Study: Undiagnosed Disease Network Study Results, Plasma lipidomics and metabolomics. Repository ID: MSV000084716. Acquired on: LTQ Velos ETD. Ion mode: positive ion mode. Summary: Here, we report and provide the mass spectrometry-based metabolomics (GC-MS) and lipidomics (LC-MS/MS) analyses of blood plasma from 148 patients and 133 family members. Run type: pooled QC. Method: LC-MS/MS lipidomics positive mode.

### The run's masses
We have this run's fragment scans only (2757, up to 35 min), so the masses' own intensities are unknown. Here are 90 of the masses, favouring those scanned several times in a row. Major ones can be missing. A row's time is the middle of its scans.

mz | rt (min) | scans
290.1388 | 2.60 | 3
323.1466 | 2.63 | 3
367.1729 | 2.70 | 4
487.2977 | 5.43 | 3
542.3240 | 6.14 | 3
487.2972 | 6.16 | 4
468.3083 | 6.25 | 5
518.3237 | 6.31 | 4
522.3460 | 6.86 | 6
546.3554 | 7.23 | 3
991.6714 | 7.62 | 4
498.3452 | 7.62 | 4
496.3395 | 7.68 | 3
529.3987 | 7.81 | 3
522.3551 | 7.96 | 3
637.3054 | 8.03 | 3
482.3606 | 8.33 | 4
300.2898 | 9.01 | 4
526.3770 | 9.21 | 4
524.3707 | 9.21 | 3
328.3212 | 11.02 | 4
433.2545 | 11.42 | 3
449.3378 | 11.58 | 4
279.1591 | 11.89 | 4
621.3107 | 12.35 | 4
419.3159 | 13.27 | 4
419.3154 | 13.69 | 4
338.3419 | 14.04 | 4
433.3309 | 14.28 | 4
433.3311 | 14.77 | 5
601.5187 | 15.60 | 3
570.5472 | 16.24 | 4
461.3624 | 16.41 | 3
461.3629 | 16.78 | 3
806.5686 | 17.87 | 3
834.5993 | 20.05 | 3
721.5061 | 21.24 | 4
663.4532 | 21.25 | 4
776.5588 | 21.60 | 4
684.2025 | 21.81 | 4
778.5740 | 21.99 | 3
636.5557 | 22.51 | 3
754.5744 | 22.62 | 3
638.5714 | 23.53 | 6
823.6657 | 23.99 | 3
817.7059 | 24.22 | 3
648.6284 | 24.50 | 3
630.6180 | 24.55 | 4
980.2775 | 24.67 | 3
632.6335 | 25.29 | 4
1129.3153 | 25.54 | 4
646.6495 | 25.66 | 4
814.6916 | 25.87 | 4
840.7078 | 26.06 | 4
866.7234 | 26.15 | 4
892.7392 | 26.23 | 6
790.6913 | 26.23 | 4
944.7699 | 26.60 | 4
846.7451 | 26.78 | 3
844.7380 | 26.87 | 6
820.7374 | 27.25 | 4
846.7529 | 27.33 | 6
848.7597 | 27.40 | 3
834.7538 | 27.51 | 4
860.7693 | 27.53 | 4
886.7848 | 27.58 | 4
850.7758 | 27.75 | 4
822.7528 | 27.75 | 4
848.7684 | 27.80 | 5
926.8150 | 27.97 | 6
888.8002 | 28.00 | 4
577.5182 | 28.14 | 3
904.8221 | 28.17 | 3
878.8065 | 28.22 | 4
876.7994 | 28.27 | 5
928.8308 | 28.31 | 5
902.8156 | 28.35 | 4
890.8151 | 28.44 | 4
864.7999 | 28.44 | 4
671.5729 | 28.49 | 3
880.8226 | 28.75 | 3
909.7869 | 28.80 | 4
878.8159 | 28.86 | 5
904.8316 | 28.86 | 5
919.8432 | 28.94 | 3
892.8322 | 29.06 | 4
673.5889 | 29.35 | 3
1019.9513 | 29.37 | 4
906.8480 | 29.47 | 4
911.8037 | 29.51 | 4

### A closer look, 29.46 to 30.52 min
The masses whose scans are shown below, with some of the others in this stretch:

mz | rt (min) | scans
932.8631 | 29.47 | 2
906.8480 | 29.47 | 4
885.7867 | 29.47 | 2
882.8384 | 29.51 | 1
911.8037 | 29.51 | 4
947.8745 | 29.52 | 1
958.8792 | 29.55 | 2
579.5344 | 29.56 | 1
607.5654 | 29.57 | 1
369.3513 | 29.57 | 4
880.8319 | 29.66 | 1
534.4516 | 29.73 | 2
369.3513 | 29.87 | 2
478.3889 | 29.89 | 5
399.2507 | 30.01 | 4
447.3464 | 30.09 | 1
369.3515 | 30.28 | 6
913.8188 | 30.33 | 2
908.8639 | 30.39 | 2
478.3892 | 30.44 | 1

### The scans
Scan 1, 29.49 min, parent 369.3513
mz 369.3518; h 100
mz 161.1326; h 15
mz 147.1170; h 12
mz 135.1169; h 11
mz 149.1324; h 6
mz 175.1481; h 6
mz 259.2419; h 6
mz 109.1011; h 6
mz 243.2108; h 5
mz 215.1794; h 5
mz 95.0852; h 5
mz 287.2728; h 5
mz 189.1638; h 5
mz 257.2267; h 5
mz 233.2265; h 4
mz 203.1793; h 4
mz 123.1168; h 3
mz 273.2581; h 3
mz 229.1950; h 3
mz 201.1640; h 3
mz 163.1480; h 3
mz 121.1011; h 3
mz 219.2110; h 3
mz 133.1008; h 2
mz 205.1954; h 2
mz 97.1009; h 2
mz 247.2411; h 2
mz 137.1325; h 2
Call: The ion is C27H45+. Class: Steroids and steroid derivatives.
Assigned peaks: 95.0852: C7H11+; 97.1009: C7H13+; 109.1011: C8H13+; 121.1011: C9H13+; 123.1168: C9H15+; 133.1008: C10H13+; 135.1169: C10H15+; 137.1325: C10H17+; 147.1170: C11H15+; 149.1324: C11H17+; 161.1326: C12H17+; 163.1480: C12H19+; 175.1481: C13H19+; 189.1638: C14H21+; 201.1640: C15H21+; 203.1793: C15H23+; 205.1954: C15H25+; 215.1794: C16H23+; 219.2110: C16H27+; 229.1950: C17H25+; 233.2265: C17H29+; 243.2108: C18H27+; 247.2411: C18H31+; 257.2267: C19H29+; 259.2419: C19H31+; 273.2581: C20H33+ (loss of C7H12); 287.2728: C21H35+ (loss of C6H10); 369.3518: precursor

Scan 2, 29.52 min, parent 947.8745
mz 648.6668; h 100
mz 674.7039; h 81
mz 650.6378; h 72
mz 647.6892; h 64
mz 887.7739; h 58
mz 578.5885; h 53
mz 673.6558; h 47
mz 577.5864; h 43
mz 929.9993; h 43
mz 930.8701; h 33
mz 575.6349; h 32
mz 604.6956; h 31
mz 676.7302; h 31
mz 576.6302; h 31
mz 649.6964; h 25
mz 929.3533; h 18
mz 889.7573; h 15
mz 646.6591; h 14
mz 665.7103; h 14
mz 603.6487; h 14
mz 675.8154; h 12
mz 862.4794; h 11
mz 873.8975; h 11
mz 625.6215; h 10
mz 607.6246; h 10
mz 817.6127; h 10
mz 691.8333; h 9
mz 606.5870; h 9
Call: The ion is C59H115N2O6+. Another ion of the same compound would help confirm this.

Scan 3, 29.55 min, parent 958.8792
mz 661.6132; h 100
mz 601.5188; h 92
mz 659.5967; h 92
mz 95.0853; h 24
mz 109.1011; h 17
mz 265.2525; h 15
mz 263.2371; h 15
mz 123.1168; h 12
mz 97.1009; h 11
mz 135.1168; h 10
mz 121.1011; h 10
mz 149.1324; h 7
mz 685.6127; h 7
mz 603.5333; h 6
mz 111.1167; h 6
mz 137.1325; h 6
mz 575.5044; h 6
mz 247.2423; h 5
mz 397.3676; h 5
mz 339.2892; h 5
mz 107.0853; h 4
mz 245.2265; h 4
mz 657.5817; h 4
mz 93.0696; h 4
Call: Level 3: TG 58:3 | C61H112O6 | [M+NH4]+. Only the total of carbons and double bonds is known.
Assigned peaks: 93.0696: C7H9+; 95.0853: C7H11+; 97.1009: C7H13+; 107.0853: C8H11+; 109.1011: C8H13+; 111.1167: C8H15+; 121.1011: C9H13+; 123.1168: C9H15+; 135.1168: C10H15+; 137.1325: C10H17+; 149.1324: C11H17+; 245.2265: C18H29+; 247.2423: C18H31+; 263.2371: C18H31O+; 265.2525: C18H33O+; 339.2892: C21H39O3+; 397.3676: C25H49O3+; 575.5044: C37H67O4+; 601.5188: C39H69O4+; 603.5333: C39H71O4+; 657.5817: C43H77O4+; 659.5967: C43H79O4+; 661.6132: C43H81O4+; 685.6127: C45H81O4+

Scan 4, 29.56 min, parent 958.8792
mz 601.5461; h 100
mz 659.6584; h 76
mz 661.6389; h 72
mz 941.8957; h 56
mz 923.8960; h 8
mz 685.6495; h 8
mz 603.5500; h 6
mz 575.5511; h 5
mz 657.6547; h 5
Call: Tentative composition C61H116NO6+.

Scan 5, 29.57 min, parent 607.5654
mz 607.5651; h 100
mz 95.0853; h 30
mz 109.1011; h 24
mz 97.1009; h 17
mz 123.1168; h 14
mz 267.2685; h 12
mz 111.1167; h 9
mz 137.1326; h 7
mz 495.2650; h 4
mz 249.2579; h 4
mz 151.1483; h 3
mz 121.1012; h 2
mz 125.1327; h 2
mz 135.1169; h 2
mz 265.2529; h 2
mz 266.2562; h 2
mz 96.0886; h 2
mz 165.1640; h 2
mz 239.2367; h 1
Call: The ion is C39H75O4+. Class: Glycerolipids.
Assigned peaks: 95.0853: C7H11+; 97.1009: C7H13+; 109.1011: C8H13+; 111.1167: C8H15+; 121.1012: C9H13+; 123.1168: C9H15+; 125.1327: C9H17+; 135.1169: C10H15+; 137.1326: C10H17+; 151.1483: C11H19+; 165.1640: C12H21+; 239.2367: C16H31O+; 249.2579: C18H33+; 265.2529: C18H33O+; 267.2685: C18H35O+; 607.5651: precursor

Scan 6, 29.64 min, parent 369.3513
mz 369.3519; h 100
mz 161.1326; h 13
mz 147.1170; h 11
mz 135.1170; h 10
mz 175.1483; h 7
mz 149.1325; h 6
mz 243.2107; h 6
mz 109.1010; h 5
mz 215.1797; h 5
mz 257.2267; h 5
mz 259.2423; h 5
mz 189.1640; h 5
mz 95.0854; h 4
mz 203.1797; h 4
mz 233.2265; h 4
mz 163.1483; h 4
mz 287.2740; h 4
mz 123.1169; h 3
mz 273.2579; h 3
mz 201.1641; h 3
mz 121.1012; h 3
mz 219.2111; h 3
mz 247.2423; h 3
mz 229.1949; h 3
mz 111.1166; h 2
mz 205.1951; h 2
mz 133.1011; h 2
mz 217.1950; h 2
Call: The ion is C27H45+. Class: Steroids and steroid derivatives.
Assigned peaks: 95.0854: C7H11+; 109.1010: C8H13+; 111.1166: C8H15+; 121.1012: C9H13+; 123.1169: C9H15+; 133.1011: C10H13+; 135.1170: C10H15+; 147.1170: C11H15+; 149.1325: C11H17+; 161.1326: C12H17+; 163.1483: C12H19+; 175.1483: C13H19+; 189.1640: C14H21+; 201.1641: C15H21+; 203.1797: C15H23+; 205.1951: C15H25+; 215.1797: C16H23+; 217.1950: C16H25+; 219.2111: C16H27+; 229.1949: C17H25+; 233.2265: C17H29+; 243.2107: C18H27+; 247.2423: C18H31+; 257.2267: C19H29+; 259.2423: C19H31+; 273.2579: C20H33+ (loss of C7H12); 287.2740: C21H35+ (loss of C6H10); 369.3519: precursor

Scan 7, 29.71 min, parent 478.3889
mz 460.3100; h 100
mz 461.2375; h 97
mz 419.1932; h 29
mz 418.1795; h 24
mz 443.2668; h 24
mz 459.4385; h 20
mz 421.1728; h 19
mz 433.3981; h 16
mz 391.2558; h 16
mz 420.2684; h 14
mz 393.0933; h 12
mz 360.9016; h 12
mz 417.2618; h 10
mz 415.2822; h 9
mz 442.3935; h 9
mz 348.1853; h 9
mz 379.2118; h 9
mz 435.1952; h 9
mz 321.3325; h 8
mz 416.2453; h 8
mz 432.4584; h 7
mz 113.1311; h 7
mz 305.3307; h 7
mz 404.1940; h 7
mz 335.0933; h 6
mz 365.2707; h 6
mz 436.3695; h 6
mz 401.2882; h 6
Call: Tentative composition C29H52NO4+.

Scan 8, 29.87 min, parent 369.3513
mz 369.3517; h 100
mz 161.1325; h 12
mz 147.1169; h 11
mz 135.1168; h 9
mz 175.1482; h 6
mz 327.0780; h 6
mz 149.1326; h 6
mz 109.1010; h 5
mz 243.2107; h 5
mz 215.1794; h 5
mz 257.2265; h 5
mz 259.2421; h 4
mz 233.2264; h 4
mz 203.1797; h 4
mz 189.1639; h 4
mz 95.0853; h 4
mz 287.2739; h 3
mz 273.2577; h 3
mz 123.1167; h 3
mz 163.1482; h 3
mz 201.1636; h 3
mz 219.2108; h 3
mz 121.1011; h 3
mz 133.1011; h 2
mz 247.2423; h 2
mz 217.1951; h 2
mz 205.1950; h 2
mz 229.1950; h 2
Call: The ion is C27H45+. Class: Steroids and steroid derivatives.
Assigned peaks: 95.0853: C7H11+; 109.1010: C8H13+; 121.1011: C9H13+; 123.1167: C9H15+; 133.1011: C10H13+; 135.1168: C10H15+; 147.1169: C11H15+; 149.1326: C11H17+; 161.1325: C12H17+; 163.1482: C12H19+; 175.1482: C13H19+; 189.1639: C14H21+; 201.1636: C15H21+; 203.1797: C15H23+; 205.1950: C15H25+; 215.1794: C16H23+; 217.1951: C16H25+; 219.2108: C16H27+; 229.1950: C17H25+; 233.2264: C17H29+; 243.2107: C18H27+; 247.2423: C18H31+; 257.2265: C19H29+; 259.2421: C19H31+; 273.2577: C20H33+ (loss of C7H12); 287.2739: C21H35+ (loss of C6H10); 369.3517: precursor

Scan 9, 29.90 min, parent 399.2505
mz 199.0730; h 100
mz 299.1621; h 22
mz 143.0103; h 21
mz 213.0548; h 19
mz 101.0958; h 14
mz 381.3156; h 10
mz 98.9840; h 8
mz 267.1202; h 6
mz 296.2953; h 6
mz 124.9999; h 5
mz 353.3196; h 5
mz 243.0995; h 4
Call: C18H39O7P, [M+H]+: Tri(butoxyethyl)phosphate or an isomer (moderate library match). CCCCOCCOP(=O)(OCCOCCCC)OCCOCCCC. (Organic acids and derivatives / Organic phosphoric acids and derivatives).
Assigned peaks: 98.9840: H4O4P+; 101.0958: C6H13O+; 124.9999: C2H6O4P+; 143.0103: C2H8O5P+; 199.0730: C6H16O5P+; 243.0995: C8H20O6P+; 299.1621: C12H28O6P+

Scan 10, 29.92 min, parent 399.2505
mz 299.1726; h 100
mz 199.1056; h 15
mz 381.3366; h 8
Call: The ion is C18H40O7P+. This scan alone may not settle the call. Much of the strong signal is not assigned to this ion.

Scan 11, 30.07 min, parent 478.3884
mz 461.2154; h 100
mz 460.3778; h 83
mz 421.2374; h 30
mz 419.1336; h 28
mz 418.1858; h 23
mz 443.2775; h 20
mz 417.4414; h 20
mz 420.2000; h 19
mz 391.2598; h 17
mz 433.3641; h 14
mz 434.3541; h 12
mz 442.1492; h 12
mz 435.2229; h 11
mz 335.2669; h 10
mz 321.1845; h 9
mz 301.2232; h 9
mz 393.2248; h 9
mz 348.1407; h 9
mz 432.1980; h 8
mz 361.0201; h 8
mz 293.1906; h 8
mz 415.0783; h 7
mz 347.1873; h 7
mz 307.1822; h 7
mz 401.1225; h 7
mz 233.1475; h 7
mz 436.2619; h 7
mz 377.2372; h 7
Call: Tentative composition C29H52NO4+.

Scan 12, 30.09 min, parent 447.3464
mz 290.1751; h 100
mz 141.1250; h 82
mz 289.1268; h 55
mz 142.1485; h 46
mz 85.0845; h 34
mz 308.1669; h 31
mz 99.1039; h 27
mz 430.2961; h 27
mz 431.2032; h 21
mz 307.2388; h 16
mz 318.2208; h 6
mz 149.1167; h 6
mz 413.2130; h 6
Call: Tentative composition C28H47O4+. This scan alone may not settle the call. Much of the strong signal is not assigned to this ion.

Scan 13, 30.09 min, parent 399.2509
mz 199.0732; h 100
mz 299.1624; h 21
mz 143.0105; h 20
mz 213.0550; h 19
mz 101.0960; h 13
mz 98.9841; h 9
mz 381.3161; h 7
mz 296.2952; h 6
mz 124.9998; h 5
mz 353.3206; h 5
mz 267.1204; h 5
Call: [M+H]+ of C18H39O7P. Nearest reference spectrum Tri(butoxyethyl)phosphate, CCCCOCCOP(=O)(OCCOCCCC)OCCOCCCC; the fit is partial, so an isomer is as likely. Class: Organic acids and derivatives > Organic phosphoric acids and derivatives.
Assigned peaks: 98.9841: H4O4P+; 101.0960: C6H13O+; 124.9998: C2H6O4P+; 143.0105: C2H8O5P+; 199.0732: C6H16O5P+; 299.1624: C12H28O6P+

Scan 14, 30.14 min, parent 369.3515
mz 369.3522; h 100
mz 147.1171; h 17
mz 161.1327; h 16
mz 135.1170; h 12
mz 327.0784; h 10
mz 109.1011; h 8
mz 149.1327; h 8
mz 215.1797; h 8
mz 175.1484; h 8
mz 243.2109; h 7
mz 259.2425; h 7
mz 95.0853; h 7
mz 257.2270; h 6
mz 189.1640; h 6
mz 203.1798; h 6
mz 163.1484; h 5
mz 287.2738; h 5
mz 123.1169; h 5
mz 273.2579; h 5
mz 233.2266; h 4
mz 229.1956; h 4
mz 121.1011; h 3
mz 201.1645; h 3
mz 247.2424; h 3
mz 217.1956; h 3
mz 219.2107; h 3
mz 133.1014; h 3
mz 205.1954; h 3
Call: The ion is C27H45+. Class: Steroids and steroid derivatives.
Assigned peaks: 95.0853: C7H11+; 109.1011: C8H13+; 121.1011: C9H13+; 123.1169: C9H15+; 133.1014: C10H13+; 135.1170: C10H15+; 147.1171: C11H15+; 149.1327: C11H17+; 161.1327: C12H17+; 163.1484: C12H19+; 175.1484: C13H19+; 189.1640: C14H21+; 201.1645: C15H21+; 203.1798: C15H23+; 205.1954: C15H25+; 215.1797: C16H23+; 217.1956: C16H25+; 219.2107: C16H27+; 229.1956: C17H25+; 233.2266: C17H29+; 243.2109: C18H27+; 247.2424: C18H31+; 257.2270: C19H29+; 259.2425: C19H31+; 273.2579: C20H33+ (loss of C7H12); 287.2738: C21H35+ (loss of C6H10); 369.3522: precursor

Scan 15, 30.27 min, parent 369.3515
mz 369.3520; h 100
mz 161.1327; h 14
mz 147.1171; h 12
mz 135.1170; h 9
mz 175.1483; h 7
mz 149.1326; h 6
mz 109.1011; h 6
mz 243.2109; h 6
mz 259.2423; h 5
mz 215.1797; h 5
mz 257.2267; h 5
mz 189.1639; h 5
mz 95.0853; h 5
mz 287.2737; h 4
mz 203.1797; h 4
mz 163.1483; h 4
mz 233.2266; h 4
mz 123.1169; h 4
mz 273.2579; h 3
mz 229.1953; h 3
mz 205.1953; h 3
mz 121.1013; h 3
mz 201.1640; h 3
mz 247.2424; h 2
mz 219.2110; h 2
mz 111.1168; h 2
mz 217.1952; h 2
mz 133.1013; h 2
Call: The ion is C27H45+. Class: Steroids and steroid derivatives.
Assigned peaks: 95.0853: C7H11+; 109.1011: C8H13+; 111.1168: C8H15+; 121.1013: C9H13+; 123.1169: C9H15+; 133.1013: C10H13+; 135.1170: C10H15+; 147.1171: C11H15+; 149.1326: C11H17+; 161.1327: C12H17+; 163.1483: C12H19+; 175.1483: C13H19+; 189.1639: C14H21+; 201.1640: C15H21+; 203.1797: C15H23+; 205.1953: C15H25+; 215.1797: C16H23+; 217.1952: C16H25+; 219.2110: C16H27+; 229.1953: C17H25+; 233.2266: C17H29+; 243.2109: C18H27+; 247.2424: C18H31+; 257.2267: C19H29+; 259.2423: C19H31+; 273.2579: C20H33+ (loss of C7H12); 287.2737: C21H35+ (loss of C6H10); 369.3520: precursor

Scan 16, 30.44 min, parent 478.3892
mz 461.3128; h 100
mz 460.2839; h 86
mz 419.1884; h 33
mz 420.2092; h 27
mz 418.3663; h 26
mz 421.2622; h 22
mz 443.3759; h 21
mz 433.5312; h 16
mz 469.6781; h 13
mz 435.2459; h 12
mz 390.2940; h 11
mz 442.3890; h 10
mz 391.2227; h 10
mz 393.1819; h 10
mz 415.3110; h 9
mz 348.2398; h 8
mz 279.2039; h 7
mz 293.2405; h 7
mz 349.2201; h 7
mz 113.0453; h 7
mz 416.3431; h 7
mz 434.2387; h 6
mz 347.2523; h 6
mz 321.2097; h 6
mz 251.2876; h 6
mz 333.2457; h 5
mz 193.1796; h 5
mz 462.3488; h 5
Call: Tentative composition C29H52NO4+. This scan alone may not settle the call.

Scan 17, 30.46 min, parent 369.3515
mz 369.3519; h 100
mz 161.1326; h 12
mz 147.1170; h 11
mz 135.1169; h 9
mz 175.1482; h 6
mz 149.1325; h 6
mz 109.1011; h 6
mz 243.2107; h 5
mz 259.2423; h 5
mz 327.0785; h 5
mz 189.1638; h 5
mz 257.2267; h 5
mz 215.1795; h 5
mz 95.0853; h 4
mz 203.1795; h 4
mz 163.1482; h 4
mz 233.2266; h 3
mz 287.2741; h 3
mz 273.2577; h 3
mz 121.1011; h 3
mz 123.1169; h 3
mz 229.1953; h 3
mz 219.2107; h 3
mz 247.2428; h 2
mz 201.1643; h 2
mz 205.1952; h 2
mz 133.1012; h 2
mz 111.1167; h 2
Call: The ion is C27H45+. Class: Steroids and steroid derivatives.
Assigned peaks: 95.0853: C7H11+; 109.1011: C8H13+; 111.1167: C8H15+; 121.1011: C9H13+; 123.1169: C9H15+; 133.1012: C10H13+; 135.1169: C10H15+; 147.1170: C11H15+; 149.1325: C11H17+; 161.1326: C12H17+; 163.1482: C12H19+; 175.1482: C13H19+; 189.1638: C14H21+; 201.1643: C15H21+; 203.1795: C15H23+; 205.1952: C15H25+; 215.1795: C16H23+; 219.2107: C16H27+; 229.1953: C17H25+; 233.2266: C17H29+; 243.2107: C18H27+; 247.2428: C18H31+; 257.2267: C19H29+; 259.2423: C19H31+; 273.2577: C20H33+ (loss of C7H12); 287.2741: C21H35+ (loss of C6H10); 369.3519: precursor

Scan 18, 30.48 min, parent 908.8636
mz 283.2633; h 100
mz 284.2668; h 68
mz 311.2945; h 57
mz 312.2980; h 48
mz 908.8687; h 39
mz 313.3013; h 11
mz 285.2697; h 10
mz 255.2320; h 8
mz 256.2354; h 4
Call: Likely formula C57H110O6 ([M+NH4]+, ion C57H114NO6+). Class: Glycerolipids.
Assigned peaks: 255.2320: C16H31O2+; 283.2633: C18H35O2+; 311.2945: C20H39O2+; 908.8687: precursor

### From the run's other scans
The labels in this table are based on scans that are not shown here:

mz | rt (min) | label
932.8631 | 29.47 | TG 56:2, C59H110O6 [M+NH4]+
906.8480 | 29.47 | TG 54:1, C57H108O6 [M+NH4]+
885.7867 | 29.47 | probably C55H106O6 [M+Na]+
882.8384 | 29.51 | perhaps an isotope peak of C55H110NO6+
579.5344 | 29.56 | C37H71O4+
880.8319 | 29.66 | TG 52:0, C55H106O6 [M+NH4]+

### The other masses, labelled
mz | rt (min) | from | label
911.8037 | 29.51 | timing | probably [M+Na]+ of the molecule that gives 906.8480 (TG 54:1)
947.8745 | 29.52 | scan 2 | probably C59H115N2O6+
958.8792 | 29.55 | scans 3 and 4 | TG 58:3, C61H112O6 [M+NH4]+
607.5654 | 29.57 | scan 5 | C39H75O4+
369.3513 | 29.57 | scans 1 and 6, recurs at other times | C27H45+ (perhaps background, or a peak's tail)
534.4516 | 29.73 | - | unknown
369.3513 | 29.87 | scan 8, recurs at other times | C27H45+ (perhaps background, or a peak's tail)
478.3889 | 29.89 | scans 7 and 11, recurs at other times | tentatively C29H52NO4+ (perhaps background, or a peak's tail)
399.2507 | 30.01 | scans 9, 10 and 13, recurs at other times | tentatively Tri(butoxyethyl)phosphate or an isomer, C18H39O7P [M+H]+, usually a lab contaminant (perhaps background, or a peak's tail)
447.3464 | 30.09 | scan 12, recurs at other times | tentatively C28H47O4+ (the spectrum may be mixed) (perhaps background, or a peak's tail)
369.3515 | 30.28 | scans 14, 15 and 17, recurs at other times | C27H45+ (perhaps background, or a peak's tail)
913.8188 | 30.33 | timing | probably [M+Na]+ of the molecule that gives 908.8639 (C57H110O6)
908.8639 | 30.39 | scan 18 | probably C57H110O6 [M+NH4]+
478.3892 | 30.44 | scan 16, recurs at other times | tentatively C29H52NO4+ (perhaps background, or a peak's tail)

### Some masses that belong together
- At 29.47 min, 2 masses probably come from one molecule, TG 54:1 (C57H108O6): 906.8480 [M+NH4]+ and 911.8037 [M+Na]+.
- At 30.39 min, 2 masses probably come from one molecule, C57H110O6: 908.8639 [M+NH4]+ and 913.8188 [M+Na]+.